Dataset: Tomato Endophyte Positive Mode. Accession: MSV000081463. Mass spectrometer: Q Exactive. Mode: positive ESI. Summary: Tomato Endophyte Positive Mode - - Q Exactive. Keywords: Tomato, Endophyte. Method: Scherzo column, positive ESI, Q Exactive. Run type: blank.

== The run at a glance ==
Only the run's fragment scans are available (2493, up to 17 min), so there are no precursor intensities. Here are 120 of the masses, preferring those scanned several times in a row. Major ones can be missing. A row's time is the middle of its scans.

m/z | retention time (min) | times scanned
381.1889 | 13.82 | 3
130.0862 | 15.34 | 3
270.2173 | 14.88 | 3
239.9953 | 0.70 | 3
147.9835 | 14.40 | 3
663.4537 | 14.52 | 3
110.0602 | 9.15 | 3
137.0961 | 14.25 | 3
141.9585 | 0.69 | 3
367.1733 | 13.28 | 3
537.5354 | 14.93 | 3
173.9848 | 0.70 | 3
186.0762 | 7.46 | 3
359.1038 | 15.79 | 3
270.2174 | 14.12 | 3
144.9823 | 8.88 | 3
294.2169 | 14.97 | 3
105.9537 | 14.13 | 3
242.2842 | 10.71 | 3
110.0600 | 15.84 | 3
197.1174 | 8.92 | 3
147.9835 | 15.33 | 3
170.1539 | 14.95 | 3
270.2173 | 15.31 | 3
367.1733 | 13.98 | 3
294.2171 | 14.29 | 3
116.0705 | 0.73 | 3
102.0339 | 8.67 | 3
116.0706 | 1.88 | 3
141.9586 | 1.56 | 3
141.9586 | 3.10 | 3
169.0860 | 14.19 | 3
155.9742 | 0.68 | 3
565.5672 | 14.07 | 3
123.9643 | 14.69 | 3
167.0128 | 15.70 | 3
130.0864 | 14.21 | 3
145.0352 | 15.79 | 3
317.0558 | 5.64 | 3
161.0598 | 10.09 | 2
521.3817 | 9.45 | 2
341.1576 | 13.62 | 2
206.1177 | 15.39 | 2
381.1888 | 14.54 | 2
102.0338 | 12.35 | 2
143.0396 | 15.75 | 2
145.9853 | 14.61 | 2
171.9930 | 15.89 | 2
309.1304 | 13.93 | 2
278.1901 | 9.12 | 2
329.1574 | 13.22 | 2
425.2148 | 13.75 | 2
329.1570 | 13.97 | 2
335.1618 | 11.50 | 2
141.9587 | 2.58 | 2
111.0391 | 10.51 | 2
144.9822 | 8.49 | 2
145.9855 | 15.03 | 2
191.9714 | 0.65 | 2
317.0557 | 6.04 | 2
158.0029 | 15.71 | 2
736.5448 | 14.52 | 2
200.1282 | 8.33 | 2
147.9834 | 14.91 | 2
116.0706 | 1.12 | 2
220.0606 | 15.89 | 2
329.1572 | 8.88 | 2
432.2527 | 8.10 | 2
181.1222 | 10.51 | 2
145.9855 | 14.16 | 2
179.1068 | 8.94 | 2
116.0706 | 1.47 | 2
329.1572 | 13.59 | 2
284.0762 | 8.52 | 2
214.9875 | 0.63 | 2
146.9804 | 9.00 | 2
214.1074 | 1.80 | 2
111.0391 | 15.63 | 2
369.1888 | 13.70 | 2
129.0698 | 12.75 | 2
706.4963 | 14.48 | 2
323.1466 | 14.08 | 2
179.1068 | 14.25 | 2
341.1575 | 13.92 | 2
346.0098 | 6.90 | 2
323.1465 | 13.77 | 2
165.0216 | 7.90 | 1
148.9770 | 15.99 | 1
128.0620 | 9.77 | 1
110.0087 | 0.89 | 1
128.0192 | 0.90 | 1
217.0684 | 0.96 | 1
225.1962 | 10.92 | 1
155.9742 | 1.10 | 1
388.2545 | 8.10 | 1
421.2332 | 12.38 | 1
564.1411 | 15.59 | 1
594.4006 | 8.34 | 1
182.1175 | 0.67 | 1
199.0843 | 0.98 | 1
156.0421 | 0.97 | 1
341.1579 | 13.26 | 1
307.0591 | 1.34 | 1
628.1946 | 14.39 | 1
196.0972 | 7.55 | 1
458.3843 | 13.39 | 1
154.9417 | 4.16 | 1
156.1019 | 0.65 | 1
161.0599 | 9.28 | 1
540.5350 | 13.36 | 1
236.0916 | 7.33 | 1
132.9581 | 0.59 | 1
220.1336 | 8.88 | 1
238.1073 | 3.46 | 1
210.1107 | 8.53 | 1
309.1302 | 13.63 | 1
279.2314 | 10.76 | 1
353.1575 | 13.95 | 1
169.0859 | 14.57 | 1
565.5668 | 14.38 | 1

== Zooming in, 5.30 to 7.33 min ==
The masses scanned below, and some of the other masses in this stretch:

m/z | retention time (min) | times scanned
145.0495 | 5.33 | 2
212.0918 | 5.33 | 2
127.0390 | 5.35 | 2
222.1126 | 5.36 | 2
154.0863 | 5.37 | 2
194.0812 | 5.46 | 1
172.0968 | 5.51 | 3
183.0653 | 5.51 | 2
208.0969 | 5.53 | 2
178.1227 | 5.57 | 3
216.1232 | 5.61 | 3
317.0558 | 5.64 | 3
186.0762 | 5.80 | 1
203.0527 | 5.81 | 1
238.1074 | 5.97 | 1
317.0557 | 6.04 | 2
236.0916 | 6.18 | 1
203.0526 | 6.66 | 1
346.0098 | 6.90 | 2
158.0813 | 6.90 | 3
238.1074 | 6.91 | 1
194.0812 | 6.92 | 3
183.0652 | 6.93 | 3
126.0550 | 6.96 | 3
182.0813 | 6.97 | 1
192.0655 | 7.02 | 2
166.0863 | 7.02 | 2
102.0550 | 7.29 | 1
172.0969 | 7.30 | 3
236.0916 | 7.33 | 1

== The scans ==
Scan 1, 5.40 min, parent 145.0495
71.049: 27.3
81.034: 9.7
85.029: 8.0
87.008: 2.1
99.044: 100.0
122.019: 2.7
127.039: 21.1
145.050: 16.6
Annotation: Composition C6H9O4+; not identified further.
Peaks: m/z 71.049 C4H7O+ (C2H2O3 lost); m/z 81.034 C5H5O+ (CH2O2 + H2O lost); m/z 85.029 C4H5O2+ (C2H4O2 lost); m/z 99.044 C5H7O2+ (CH2O2 lost); m/z 127.039 C6H7O3+ (H2O lost); m/z 145.050 C6H9O4+ (precursor)

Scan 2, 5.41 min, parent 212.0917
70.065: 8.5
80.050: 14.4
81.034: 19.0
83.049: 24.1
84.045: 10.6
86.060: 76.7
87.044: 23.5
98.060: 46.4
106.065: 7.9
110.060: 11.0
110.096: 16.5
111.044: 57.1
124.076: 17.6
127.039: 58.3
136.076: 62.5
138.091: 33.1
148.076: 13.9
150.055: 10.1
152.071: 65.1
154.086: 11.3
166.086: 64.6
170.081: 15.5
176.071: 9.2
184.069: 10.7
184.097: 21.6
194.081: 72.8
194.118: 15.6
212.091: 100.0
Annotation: Composition C10H14NO4+; not identified further.
Peaks: m/z 70.065 C4H8N+; m/z 80.050 C5H6N+; m/z 81.034 C5H5O+; m/z 83.049 C5H7O+; m/z 84.045 C4H6NO+; m/z 86.060 C4H8NO+; m/z 87.044 C4H7O2+; m/z 98.060 C5H8NO+; m/z 106.065 C7H8N+; m/z 110.060 C6H8NO+; m/z 110.096 C7H12N+; m/z 111.044 C6H7O2+; m/z 124.076 C7H10NO+ (C3H4O3 lost); m/z 127.039 C6H7O3+ (C4H7NO lost); m/z 136.076 C8H10NO+ (C2H4O3 lost); m/z 138.091 C8H12NO+ (C2H2O3 lost); m/z 148.076 C9H10NO+ (CH2O2 + H2O lost); m/z 150.055 C8H8NO2+ (C2H6O2 lost); m/z 152.071 C8H10NO2+ (C2H4O2 lost); m/z 154.086 C8H12NO2+ (C2H2O2 lost); m/z 166.086 C9H12NO2+ (CH2O2 lost); m/z 170.081 C8H12NO3+ (C2H2O lost); m/z 176.071 C10H10NO2+ (2 H2O lost); m/z 184.097 C9H14NO3+ (CO lost); m/z 194.081 C10H12NO3+ (H2O lost); m/z 212.091 C10H14NO4+ (precursor)

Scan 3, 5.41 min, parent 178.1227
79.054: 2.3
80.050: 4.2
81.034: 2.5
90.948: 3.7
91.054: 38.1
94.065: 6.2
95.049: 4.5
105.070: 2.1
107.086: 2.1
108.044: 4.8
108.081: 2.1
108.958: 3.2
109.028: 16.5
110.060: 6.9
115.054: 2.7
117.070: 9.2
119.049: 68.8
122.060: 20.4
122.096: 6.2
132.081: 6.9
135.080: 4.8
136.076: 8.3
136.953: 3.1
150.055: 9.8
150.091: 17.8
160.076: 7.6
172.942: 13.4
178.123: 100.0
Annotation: Composition C11H16NO+; not identified further.
Peaks: m/z 80.050 C5H6N+ (C6H10O lost); m/z 91.054 C7H7+ (C4H9NO lost); m/z 94.065 C6H8N+ (C5H8O lost); m/z 95.049 C6H7O+ (C5H9N lost); m/z 108.044 C6H6NO+ (C5H10 lost); m/z 110.060 C6H8NO+ (C5H8 lost); m/z 117.070 C9H9+ (C2H7NO lost); m/z 119.049 C8H7O+ (C3H9N lost); m/z 122.060 C7H8NO+ (C4H8 lost); m/z 122.096 C8H12N+ (C3H4O lost); m/z 132.081 C9H10N+ (C2H6O lost); m/z 135.080 C9H11O+ (C2H5N lost); m/z 136.076 C8H10NO+ (C3H6 lost); m/z 150.091 C9H12NO+ (C2H4 lost); m/z 178.123 C11H16NO+ (precursor)

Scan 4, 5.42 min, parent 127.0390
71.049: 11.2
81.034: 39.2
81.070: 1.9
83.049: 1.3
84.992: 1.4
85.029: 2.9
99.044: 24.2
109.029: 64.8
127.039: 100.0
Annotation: Level 3: related to the [M+H]+ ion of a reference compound, Cc1cc(O)c(C)o1, with +O -H2 (+13.9793 Da). That gives C6H6O3 ([M+H]+). Most simply CH2 oxidized to a carbonyl, position undetermined. The link is tentative.
Peaks: m/z 71.049 C4H7O+ (C2O2 lost); m/z 81.034 C5H5O+ (CH2O2 lost); m/z 84.992 C3HO3+ (C3H6 lost); m/z 85.029 C4H5O2+ (C2H2O lost); m/z 99.044 C5H7O2+ (CO lost); m/z 109.029 C6H5O2+ (H2O lost); m/z 127.039 C6H7O3+ (precursor)

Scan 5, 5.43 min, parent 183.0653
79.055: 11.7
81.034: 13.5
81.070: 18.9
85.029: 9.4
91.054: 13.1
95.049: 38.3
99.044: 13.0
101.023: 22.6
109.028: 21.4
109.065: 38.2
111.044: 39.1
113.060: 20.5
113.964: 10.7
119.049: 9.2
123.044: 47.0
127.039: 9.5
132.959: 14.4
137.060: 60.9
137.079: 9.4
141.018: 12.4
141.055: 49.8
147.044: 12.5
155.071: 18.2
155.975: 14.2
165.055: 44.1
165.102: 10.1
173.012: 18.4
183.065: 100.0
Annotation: Likely formula C9H10O4 ([M+H]+, ion C9H11O4+).
Structure candidates for C9H10O4 [M+H]+, most likely first: Hydroxyphenyllactic acid, O=C(O)C(O)Cc1ccc(O)cc1 (0.14); 8-hydroxy-2,10-dioxatricyclo[5.3.1.04,11]undec-4-en-6-one, O=C1C=C2COC3OCC(O)C1C23 (0.04); Xylobovide, C=C1C(=O)OC2C(CC)OC(=O)C12 (0.03); other (0.79)
Peaks: m/z 79.055 C6H7+; m/z 81.034 C5H5O+; m/z 81.070 C6H9+; m/z 85.029 C4H5O2+ (C5H6O2 lost); m/z 91.054 C7H7+ (C2H4O4 lost); m/z 95.049 C6H7O+ (C3H4O3 lost); m/z 99.044 C5H7O2+ (C4H4O2 lost); m/z 101.023 C4H5O3+ (C5H6O lost); m/z 109.028 C6H5O2+ (C3H6O2 lost); m/z 109.065 C7H9O+ (C2H2O3 lost); m/z 111.044 C6H7O2+ (C3H4O2 lost); m/z 113.060 C6H9O2+ (C3H2O2 lost); m/z 119.049 C8H7O+ (CH2O2 + H2O lost); m/z 123.044 C7H7O2+ (C2H4O2 lost); m/z 127.039 C6H7O3+ (C3H4O lost); m/z 137.060 C8H9O2+ (CH2O2 lost); m/z 141.018 C6H5O4+ (C3H6 lost); m/z 141.055 C7H9O3+ (C2H2O lost); m/z 147.044 C9H7O2+ (2 H2O lost); m/z 155.071 C8H11O3+ (CO lost); m/z 165.055 C9H9O3+ (H2O lost); m/z 183.065 C9H11O4+ (precursor)

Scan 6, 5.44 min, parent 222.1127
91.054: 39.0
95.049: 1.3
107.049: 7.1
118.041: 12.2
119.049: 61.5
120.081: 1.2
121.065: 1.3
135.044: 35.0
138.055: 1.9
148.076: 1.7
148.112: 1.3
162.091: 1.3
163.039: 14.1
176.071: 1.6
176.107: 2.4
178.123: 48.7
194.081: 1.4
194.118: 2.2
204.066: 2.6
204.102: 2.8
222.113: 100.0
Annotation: Composition C12H16NO3+; not identified further.
Peaks: m/z 91.054 C7H7+; m/z 107.049 C7H7O+; m/z 118.041 C8H6O+•; m/z 119.049 C8H7O+; m/z 135.044 C8H7O2+ (C4H9NO lost); m/z 163.039 C9H7O3+ (C3H9N lost); m/z 178.123 C11H16NO+ (CO2 lost); m/z 204.102 C12H14NO2+ (H2O lost); m/z 222.113 C12H16NO3+ (precursor)

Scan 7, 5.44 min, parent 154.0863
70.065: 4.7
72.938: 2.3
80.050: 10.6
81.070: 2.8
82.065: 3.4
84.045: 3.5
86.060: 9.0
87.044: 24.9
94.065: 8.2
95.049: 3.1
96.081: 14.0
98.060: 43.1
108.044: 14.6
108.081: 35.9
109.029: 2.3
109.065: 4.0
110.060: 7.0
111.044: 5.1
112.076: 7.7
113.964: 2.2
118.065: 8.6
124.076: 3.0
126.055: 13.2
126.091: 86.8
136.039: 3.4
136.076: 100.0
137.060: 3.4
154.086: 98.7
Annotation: Composition C8H12NO2+; not identified further.
Peaks: m/z 70.065 C4H8N+ (C4H4O2 lost); m/z 80.050 C5H6N+ (C3H6O2 lost); m/z 86.060 C4H8NO+ (C4H4O lost); m/z 87.044 C4H7O2+ (C4H5N lost); m/z 94.065 C6H8N+ (C2H4O2 lost); m/z 96.081 C6H10N+ (C2H2O2 lost); m/z 98.060 C5H8NO+ (C3H4O lost); m/z 108.044 C6H6NO+ (C2H6O lost); m/z 108.081 C7H10N+ (CH2O2 lost); m/z 110.060 C6H8NO+ (C2H4O lost); m/z 111.044 C6H7O2+ (C2H5N lost); m/z 112.076 C6H10NO+ (C2H2O lost); m/z 118.065 C8H8N+ (2 H2O lost); m/z 126.055 C6H8NO2+ (C2H4 lost); m/z 126.091 C7H12NO+ (CO lost); m/z 136.076 C8H10NO+ (H2O lost); m/z 154.086 C8H12NO2+ (precursor)

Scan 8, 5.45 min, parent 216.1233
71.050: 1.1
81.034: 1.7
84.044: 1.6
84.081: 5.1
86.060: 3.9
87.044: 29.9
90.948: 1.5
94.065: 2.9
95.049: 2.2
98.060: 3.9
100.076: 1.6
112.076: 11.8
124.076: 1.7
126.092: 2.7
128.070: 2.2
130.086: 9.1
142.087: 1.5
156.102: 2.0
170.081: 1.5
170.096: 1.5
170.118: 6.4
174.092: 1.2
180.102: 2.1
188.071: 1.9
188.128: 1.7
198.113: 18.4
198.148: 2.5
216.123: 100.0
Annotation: Likely formula C10H17NO4 ([M+H]+, ion C10H18NO4+).
Peaks: m/z 81.034 C5H5O+; m/z 84.044 C4H6NO+; m/z 84.081 C5H10N+; m/z 86.060 C4H8NO+; m/z 87.044 C4H7O2+; m/z 94.065 C6H8N+; m/z 95.049 C6H7O+; m/z 98.060 C5H8NO+; m/z 100.076 C5H10NO+; m/z 112.076 C6H10NO+; m/z 124.076 C7H10NO+ (C3H8O3 lost); m/z 126.092 C7H12NO+ (C3H6O3 lost); m/z 128.070 C6H10NO2+ (C4H8O2 lost); m/z 130.086 C6H12NO2+ (C4H6O2 lost); m/z 142.087 C7H12NO2+ (C3H6O2 lost); m/z 156.102 C8H14NO2+ (C2H4O2 lost); m/z 170.081 C8H12NO3+ (C2H6O lost); m/z 170.118 C9H16NO2+ (CH2O2 lost); m/z 180.102 C10H14NO2+ (2 H2O lost); m/z 188.128 C9H18NO3+ (CO lost); m/z 198.113 C10H16NO3+ (H2O lost); m/z 216.123 C10H18NO4+ (precursor)

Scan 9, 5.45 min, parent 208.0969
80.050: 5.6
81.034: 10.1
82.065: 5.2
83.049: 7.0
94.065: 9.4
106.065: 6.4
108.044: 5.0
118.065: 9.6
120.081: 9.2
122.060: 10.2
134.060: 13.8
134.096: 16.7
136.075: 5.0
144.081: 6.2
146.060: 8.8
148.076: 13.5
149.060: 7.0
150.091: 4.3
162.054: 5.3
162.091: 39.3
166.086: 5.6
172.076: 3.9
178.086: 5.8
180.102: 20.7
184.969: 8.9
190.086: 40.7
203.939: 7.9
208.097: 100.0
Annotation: Composition C11H14NO3+; not identified further.
Peaks: m/z 80.050 C5H6N+; m/z 81.034 C5H5O+; m/z 82.065 C5H8N+; m/z 83.049 C5H7O+; m/z 94.065 C6H8N+; m/z 106.065 C7H8N+; m/z 108.044 C6H6NO+; m/z 118.065 C8H8N+ (C3H6O3 lost); m/z 120.081 C8H10N+ (C3H4O3 lost); m/z 122.060 C7H8NO+ (C4H6O2 lost); m/z 134.060 C8H8NO+ (C3H6O2 lost); m/z 134.096 C9H12N+ (C2H2O3 lost); m/z 136.075 C8H10NO+ (C3H4O2 lost); m/z 144.081 C10H10N+ (CH2O2 + H2O lost); m/z 146.060 C9H8NO+ (C2H6O2 lost); m/z 148.076 C9H10NO+ (C2H4O2 lost); m/z 149.060 C9H9O2+ (C2H5NO lost); m/z 150.091 C9H12NO+ (C2H2O2 lost); m/z 162.091 C10H12NO+ (CH2O2 lost); m/z 166.086 C9H12NO2+ (C2H2O lost); m/z 172.076 C11H10NO+ (2 H2O lost); m/z 178.086 C10H12NO2+ (CH2O lost); m/z 180.102 C10H14NO2+ (CO lost); m/z 190.086 C11H12NO2+ (H2O lost); m/z 208.097 C11H14NO3+ (precursor)

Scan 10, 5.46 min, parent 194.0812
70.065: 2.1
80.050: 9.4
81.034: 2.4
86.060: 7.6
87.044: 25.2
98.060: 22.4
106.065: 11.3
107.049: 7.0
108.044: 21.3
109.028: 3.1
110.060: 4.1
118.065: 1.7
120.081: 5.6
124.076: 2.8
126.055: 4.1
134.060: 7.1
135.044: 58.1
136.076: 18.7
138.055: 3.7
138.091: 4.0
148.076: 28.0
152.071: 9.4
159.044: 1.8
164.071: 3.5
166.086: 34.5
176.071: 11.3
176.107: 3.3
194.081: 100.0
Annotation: Composition C10H12NO3+; not identified further.
Peaks: m/z 80.050 C5H6N+; m/z 81.034 C5H5O+; m/z 86.060 C4H8NO+; m/z 87.044 C4H7O2+; m/z 98.060 C5H8NO+ (C5H4O2 lost); m/z 106.065 C7H8N+ (C3H4O3 lost); m/z 107.049 C7H7O+ (C3H5NO2 lost); m/z 108.044 C6H6NO+ (C4H6O2 lost); m/z 109.028 C6H5O2+ (C4H7NO lost); m/z 110.060 C6H8NO+ (C4H4O2 lost); m/z 120.081 C8H10N+ (C2H2O3 lost); m/z 124.076 C7H10NO+ (C3H2O2 lost); m/z 126.055 C6H8NO2+ (C4H4O lost); m/z 134.060 C8H8NO+ (C2H4O2 lost); m/z 135.044 C8H7O2+ (C2H5NO lost); m/z 136.076 C8H10NO+ (C2H2O2 lost); m/z 138.055 C7H8NO2+ (C3H4O lost); m/z 138.091 C8H12NO+ (C2O2 lost); m/z 148.076 C9H10NO+ (CH2O2 lost); m/z 152.071 C8H10NO2+ (C2H2O lost); m/z 164.071 C9H10NO2+ (CH2O lost); m/z 166.086 C9H12NO2+ (CO lost); m/z 176.071 C10H10NO2+ (H2O lost); m/z 194.081 C10H12NO3+ (precursor)

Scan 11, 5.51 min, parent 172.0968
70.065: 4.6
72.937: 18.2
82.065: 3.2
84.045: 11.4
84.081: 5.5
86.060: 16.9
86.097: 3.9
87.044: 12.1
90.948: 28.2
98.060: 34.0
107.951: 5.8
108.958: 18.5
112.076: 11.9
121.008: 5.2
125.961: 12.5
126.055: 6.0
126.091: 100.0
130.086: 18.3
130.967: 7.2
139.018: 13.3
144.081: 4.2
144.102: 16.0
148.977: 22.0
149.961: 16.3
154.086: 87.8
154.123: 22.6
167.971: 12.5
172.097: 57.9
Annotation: Likely formula C8H13NO3 ([M+H]+, ion C8H14NO3+).
Peaks: m/z 70.065 C4H8N+; m/z 84.045 C4H6NO+ (C4H8O2 lost); m/z 84.081 C5H10N+ (C3H4O3 lost); m/z 86.060 C4H8NO+ (C4H6O2 lost); m/z 87.044 C4H7O2+ (C4H7NO lost); m/z 98.060 C5H8NO+ (C3H6O2 lost); m/z 112.076 C6H10NO+ (C2H4O2 lost); m/z 126.055 C6H8NO2+ (C2H6O lost); m/z 126.091 C7H12NO+ (CH2O2 lost); m/z 130.086 C6H12NO2+ (C2H2O lost); m/z 144.102 C7H14NO2+ (CO lost); m/z 154.086 C8H12NO2+ (H2O lost); m/z 172.097 C8H14NO3+ (precursor)

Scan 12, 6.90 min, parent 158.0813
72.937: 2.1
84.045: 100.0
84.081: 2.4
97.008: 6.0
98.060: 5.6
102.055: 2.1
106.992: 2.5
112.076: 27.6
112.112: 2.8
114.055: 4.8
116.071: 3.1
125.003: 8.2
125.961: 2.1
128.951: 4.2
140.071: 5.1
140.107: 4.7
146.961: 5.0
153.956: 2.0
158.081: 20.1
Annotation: Composition C7H12NO3+; not identified further.
Peaks: m/z 84.045 C4H6NO+ (C3H6O2 lost); m/z 98.060 C5H8NO+ (C2H4O2 lost); m/z 112.076 C6H10NO+ (CH2O2 lost); m/z 114.055 C5H8NO2+ (C2H4O lost); m/z 140.071 C7H10NO2+ (H2O lost); m/z 158.081 C7H12NO3+ (precursor)

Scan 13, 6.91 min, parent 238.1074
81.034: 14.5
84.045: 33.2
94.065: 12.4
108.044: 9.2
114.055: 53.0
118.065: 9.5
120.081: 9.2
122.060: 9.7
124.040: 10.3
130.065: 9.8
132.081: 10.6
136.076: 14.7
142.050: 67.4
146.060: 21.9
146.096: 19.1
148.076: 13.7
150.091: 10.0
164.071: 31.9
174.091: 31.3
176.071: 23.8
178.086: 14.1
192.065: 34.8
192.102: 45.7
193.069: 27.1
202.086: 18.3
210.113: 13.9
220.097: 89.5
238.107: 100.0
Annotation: Composition C12H16NO4+; not identified further.
Peaks: m/z 81.034 C5H5O+; m/z 84.045 C4H6NO+; m/z 94.065 C6H8N+; m/z 108.044 C6H6NO+; m/z 114.055 C5H8NO2+; m/z 118.065 C8H8N+; m/z 120.081 C8H10N+; m/z 122.060 C7H8NO+; m/z 124.040 C6H6NO2+; m/z 130.065 C9H8N+; m/z 132.081 C9H10N+; m/z 136.076 C8H10NO+; m/z 142.050 C6H8NO3+ (C6H8O lost); m/z 146.060 C9H8NO+ (C3H8O3 lost); m/z 146.096 C10H12N+ (C2H4O4 lost); m/z 148.076 C9H10NO+ (C3H6O3 lost); m/z 150.091 C9H12NO+ (C3H4O3 lost); m/z 164.071 C9H10NO2+ (C3H6O2 lost); m/z 174.091 C11H12NO+ (CH2O2 + H2O lost); m/z 176.071 C10H10NO2+ (C2H6O2 lost); m/z 178.086 C10H12NO2+ (C2H4O2 lost); m/z 192.065 C10H10NO3+ (C2H6O lost); m/z 192.102 C11H14NO2+ (CH2O2 lost); m/z 202.086 C12H12NO2+ (2 H2O lost); m/z 210.113 C11H16NO3+ (CO lost); m/z 220.097 C12H14NO3+ (H2O lost); m/z 238.107 C12H16NO4+ (precursor)

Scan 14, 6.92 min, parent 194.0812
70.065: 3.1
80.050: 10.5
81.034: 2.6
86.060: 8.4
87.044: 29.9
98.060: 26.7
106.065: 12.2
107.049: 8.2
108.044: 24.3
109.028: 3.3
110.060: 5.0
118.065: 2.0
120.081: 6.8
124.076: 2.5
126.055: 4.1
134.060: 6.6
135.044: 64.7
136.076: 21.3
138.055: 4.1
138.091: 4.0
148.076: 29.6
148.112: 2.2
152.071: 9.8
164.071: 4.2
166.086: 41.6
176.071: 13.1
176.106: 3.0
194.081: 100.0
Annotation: Composition C10H12NO3+; not identified further.
Peaks: m/z 70.065 C4H8N+; m/z 80.050 C5H6N+; m/z 81.034 C5H5O+; m/z 86.060 C4H8NO+; m/z 87.044 C4H7O2+; m/z 98.060 C5H8NO+ (C5H4O2 lost); m/z 106.065 C7H8N+ (C3H4O3 lost); m/z 107.049 C7H7O+ (C3H5NO2 lost); m/z 108.044 C6H6NO+ (C4H6O2 lost); m/z 109.028 C6H5O2+ (C4H7NO lost); m/z 110.060 C6H8NO+ (C4H4O2 lost); m/z 120.081 C8H10N+ (C2H2O3 lost); m/z 126.055 C6H8NO2+ (C4H4O lost); m/z 134.060 C8H8NO+ (C2H4O2 lost); m/z 135.044 C8H7O2+ (C2H5NO lost); m/z 136.076 C8H10NO+ (C2H2O2 lost); m/z 138.055 C7H8NO2+ (C3H4O lost); m/z 138.091 C8H12NO+ (C2O2 lost); m/z 148.076 C9H10NO+ (CH2O2 lost); m/z 152.071 C8H10NO2+ (C2H2O lost); m/z 164.071 C9H10NO2+ (CH2O lost); m/z 166.086 C9H12NO2+ (CO lost); m/z 176.071 C10H10NO2+ (H2O lost); m/z 194.081 C10H12NO3+ (precursor)

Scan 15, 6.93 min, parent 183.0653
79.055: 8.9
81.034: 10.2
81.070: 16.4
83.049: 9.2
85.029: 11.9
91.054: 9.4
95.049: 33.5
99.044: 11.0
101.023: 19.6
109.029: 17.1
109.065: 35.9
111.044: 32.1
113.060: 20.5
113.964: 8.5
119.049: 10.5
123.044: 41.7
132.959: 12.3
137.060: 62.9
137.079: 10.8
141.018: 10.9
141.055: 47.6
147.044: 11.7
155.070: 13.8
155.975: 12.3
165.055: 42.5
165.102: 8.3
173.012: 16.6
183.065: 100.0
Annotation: Composition C9H11O4+; not identified further.
Peaks: m/z 79.055 C6H7+; m/z 81.034 C5H5O+; m/z 81.070 C6H9+; m/z 83.049 C5H7O+; m/z 85.029 C4H5O2+ (C5H6O2 lost); m/z 91.054 C7H7+ (C2H4O4 lost); m/z 95.049 C6H7O+ (C3H4O3 lost); m/z 99.044 C5H7O2+ (C4H4O2 lost); m/z 101.023 C4H5O3+ (C5H6O lost); m/z 109.029 C6H5O2+ (C3H6O2 lost); m/z 109.065 C7H9O+ (C2H2O3 lost); m/z 111.044 C6H7O2+ (C3H4O2 lost); m/z 113.060 C6H9O2+ (C3H2O2 lost); m/z 119.049 C8H7O+ (CH2O2 + H2O lost); m/z 123.044 C7H7O2+ (C2H4O2 lost); m/z 137.060 C8H9O2+ (CH2O2 lost); m/z 141.018 C6H5O4+ (C3H6 lost); m/z 141.055 C7H9O3+ (C2H2O lost); m/z 147.044 C9H7O2+ (2 H2O lost); m/z 155.070 C8H11O3+ (CO lost); m/z 165.055 C9H9O3+ (H2O lost); m/z 183.065 C9H11O4+ (precursor)

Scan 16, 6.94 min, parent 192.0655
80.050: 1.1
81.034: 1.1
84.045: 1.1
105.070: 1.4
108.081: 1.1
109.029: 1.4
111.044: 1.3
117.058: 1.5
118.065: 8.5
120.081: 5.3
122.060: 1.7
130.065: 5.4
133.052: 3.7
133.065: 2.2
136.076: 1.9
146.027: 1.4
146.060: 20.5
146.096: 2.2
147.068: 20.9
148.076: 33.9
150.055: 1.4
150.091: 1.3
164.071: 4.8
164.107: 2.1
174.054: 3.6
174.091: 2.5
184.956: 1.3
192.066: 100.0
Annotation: Composition C10H10NO3+; not identified further.
Peaks: m/z 109.029 C6H5O2+ (C4H5NO lost); m/z 118.065 C8H8N+ (C2H2O3 lost); m/z 120.081 C8H10N+ (C2O3 lost); m/z 122.060 C7H8NO+ (C3H2O2 lost); m/z 130.065 C9H8N+ (CH2O3 lost); m/z 133.052 C8H7NO+•; m/z 133.065 C9H9O+ (CHNO2 lost); m/z 136.076 C8H10NO+ (C2O2 lost); m/z 146.060 C9H8NO+ (CH2O2 lost); m/z 147.068 C9H9NO+•; m/z 148.076 C9H10NO+ (CO2 lost); m/z 150.055 C8H8NO2+ (C2H2O lost); m/z 164.071 C9H10NO2+ (CO lost); m/z 174.054 C10H8NO2+ (H2O lost); m/z 192.066 C10H10NO3+ (precursor)

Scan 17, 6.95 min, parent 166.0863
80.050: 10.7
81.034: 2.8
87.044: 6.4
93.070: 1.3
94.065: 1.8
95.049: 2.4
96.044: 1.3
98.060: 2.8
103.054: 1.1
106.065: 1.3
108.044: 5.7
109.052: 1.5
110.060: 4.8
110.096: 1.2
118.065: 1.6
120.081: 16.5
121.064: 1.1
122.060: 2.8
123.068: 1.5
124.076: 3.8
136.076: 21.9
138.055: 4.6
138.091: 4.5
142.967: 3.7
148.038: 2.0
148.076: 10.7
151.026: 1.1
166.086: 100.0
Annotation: Composition C9H12NO2+; not identified further.
Peaks: m/z 80.050 C5H6N+ (C4H6O2 lost); m/z 81.034 C5H5O+ (C4H7NO lost); m/z 87.044 C4H7O2+ (C5H5N lost); m/z 93.070 C7H9+ (C2H3NO2 lost); m/z 94.065 C6H8N+ (C3H4O2 lost); m/z 95.049 C6H7O+ (C3H5NO lost); m/z 96.044 C5H6NO+ (C4H6O lost); m/z 98.060 C5H8NO+ (C4H4O lost); m/z 103.054 C8H7+ (CH5NO2 lost); m/z 106.065 C7H8N+ (C2H4O2 lost); m/z 108.044 C6H6NO+ (C3H6O lost); m/z 110.060 C6H8NO+ (C3H4O lost); m/z 110.096 C7H12N+ (C2O2 lost); m/z 118.065 C8H8N+ (CH4O2 lost); m/z 120.081 C8H10N+ (CH2O2 lost); m/z 121.064 C8H9O+ (CH3NO lost); m/z 122.060 C7H8NO+ (C2H4O lost); m/z 124.076 C7H10NO+ (C2H2O lost); m/z 136.076 C8H10NO+ (CH2O lost); m/z 138.055 C7H8NO2+ (C2H4 lost); m/z 138.091 C8H12NO+ (CO lost); m/z 148.076 C9H10NO+ (H2O lost); m/z 166.086 C9H12NO2+ (precursor)

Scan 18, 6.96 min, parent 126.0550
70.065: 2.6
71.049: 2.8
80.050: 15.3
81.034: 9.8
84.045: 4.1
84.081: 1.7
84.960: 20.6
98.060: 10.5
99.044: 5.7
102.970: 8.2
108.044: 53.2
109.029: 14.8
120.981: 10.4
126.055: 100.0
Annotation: Likely formula C6H7NO2 ([M+H]+, ion C6H8NO2+). Likely class: Phenols.
Structure candidates for C6H7NO2 [M+H]+, most likely first: 4-aminobenzene-1,3-diol, Nc1ccc(O)cc1O (0.15); 4-Aminocatechol, Nc1ccc(O)c(O)c1 (0.12); 3-aminobenzene-1,2-diol, Nc1cccc(O)c1O (0.07); 2-aminobenzene-1,3-diol, Nc1c(O)cccc1O (0.05); aminohydroquinone, Nc1cc(O)ccc1O (0.04); other (0.57)
Peaks: m/z 70.065 C4H8N+ (C2O2 lost); m/z 71.049 C4H7O+ (C2HNO lost); m/z 80.050 C5H6N+ (CH2O2 lost); m/z 81.034 C5H5O+ (CH3NO lost); m/z 84.045 C4H6NO+ (C2H2O lost); m/z 98.060 C5H8NO+ (CO lost); m/z 99.044 C5H7O2+ (HCN lost); m/z 108.044 C6H6NO+ (H2O lost); m/z 109.029 C6H5O2+ (NH3 lost); m/z 126.055 C6H8NO2+ (precursor)

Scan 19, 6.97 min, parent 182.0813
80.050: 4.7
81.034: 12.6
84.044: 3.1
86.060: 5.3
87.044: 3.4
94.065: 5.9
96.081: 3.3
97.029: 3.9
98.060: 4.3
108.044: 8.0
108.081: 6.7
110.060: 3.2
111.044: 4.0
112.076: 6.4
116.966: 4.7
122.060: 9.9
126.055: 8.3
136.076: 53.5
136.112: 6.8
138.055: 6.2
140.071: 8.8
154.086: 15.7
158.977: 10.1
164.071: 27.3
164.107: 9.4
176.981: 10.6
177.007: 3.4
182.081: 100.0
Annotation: Composition C9H12NO3+; not identified further.
Peaks: m/z 80.050 C5H6N+; m/z 81.034 C5H5O+; m/z 84.044 C4H6NO+ (C5H6O2 lost); m/z 86.060 C4H8NO+ (C5H4O2 lost); m/z 87.044 C4H7O2+ (C5H5NO lost); m/z 94.065 C6H8N+ (C3H4O3 lost); m/z 96.081 C6H10N+ (C3H2O3 lost); m/z 97.029 C5H5O2+ (C4H7NO lost); m/z 98.060 C5H8NO+ (C4H4O2 lost); m/z 108.044 C6H6NO+ (C3H6O2 lost); m/z 108.081 C7H10N+ (C2H2O3 lost); m/z 110.060 C6H8NO+ (C3H4O2 lost); m/z 111.044 C6H7O2+ (C3H5NO lost); m/z 112.076 C6H10NO+ (C3H2O2 lost); m/z 122.060 C7H8NO+ (C2H4O2 lost); m/z 126.055 C6H8NO2+ (C3H4O lost); m/z 136.076 C8H10NO+ (CH2O2 lost); m/z 138.055 C7H8NO2+ (C2H4O lost); m/z 140.071 C7H10NO2+ (C2H2O lost); m/z 154.086 C8H12NO2+ (CO lost); m/z 164.071 C9H10NO2+ (H2O lost); m/z 182.081 C9H12NO3+ (precursor)

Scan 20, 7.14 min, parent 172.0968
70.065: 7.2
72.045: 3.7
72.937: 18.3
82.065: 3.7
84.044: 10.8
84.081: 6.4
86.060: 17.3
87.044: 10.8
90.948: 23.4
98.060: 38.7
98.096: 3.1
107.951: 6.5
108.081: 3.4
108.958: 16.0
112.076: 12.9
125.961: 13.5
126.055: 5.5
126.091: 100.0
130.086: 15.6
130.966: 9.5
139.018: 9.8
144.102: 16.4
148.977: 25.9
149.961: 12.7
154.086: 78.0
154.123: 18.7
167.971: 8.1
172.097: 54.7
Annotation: Likely formula C8H13NO3 ([M+H]+, ion C8H14NO3+).
Peaks: m/z 70.065 C4H8N+; m/z 84.044 C4H6NO+ (C4H8O2 lost); m/z 84.081 C5H10N+ (C3H4O3 lost); m/z 86.060 C4H8NO+ (C4H6O2 lost); m/z 87.044 C4H7O2+ (C4H7NO lost); m/z 98.060 C5H8NO+ (C3H6O2 lost); m/z 112.076 C6H10NO+ (C2H4O2 lost); m/z 126.055 C6H8NO2+ (C2H6O lost); m/z 126.091 C7H12NO+ (CH2O2 lost); m/z 130.086 C6H12NO2+ (C2H2O lost); m/z 144.102 C7H14NO2+ (CO lost); m/z 154.086 C8H12NO2+ (H2O lost); m/z 172.097 C8H14NO3+ (precursor)

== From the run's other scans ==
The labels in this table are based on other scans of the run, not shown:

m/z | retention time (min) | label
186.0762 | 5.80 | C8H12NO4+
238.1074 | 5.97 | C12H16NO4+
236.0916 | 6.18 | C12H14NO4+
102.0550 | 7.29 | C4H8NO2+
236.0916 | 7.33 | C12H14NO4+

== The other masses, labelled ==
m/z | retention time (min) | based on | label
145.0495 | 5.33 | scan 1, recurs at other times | C6H9O4+ (perhaps background, or a peak's tail)
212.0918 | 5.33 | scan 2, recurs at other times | C10H14NO4+ (perhaps background, or a peak's tail)
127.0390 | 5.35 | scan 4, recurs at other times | probably C6H6O3 [M+H]+ (perhaps background, or a peak's tail)
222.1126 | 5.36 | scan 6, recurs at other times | C12H16NO3+ (perhaps background, or a peak's tail)
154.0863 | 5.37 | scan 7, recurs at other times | C8H12NO2+ (perhaps background, or a peak's tail)
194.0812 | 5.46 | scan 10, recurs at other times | C10H12NO3+ (perhaps background, or a peak's tail)
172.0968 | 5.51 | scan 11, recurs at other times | probably C8H13NO3 [M+H]+ (perhaps background, or a peak's tail)
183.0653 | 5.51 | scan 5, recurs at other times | probably C9H10O4 [M+H]+ (perhaps background, or a peak's tail)
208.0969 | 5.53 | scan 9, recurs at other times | C11H14NO3+ (perhaps background, or a peak's tail)
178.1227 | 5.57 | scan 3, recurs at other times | C11H16NO+ (perhaps background, or a peak's tail)
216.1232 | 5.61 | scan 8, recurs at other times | probably C10H17NO4 [M+H]+ (perhaps background, or a peak's tail)
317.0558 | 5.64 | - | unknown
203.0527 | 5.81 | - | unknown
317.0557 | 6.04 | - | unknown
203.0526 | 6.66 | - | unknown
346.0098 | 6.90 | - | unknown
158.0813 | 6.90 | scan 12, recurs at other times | C7H12NO3+ (perhaps background, or a peak's tail)
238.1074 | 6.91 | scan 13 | C12H16NO4+
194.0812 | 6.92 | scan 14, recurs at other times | C10H12NO3+ (perhaps background, or a peak's tail)
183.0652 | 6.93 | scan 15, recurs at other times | C9H11O4+ (perhaps background, or a peak's tail)
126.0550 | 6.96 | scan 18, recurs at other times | probably C6H7NO2 [M+H]+ (perhaps background, or a peak's tail)
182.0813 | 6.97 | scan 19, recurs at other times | C9H12NO3+ (perhaps background, or a peak's tail)
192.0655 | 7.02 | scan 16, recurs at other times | C10H10NO3+ (perhaps background, or a peak's tail)
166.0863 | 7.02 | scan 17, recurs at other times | C9H12NO2+ (perhaps background, or a peak's tail)
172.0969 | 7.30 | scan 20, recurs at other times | probably C8H13NO3 [M+H]+ (perhaps background, or a peak's tail)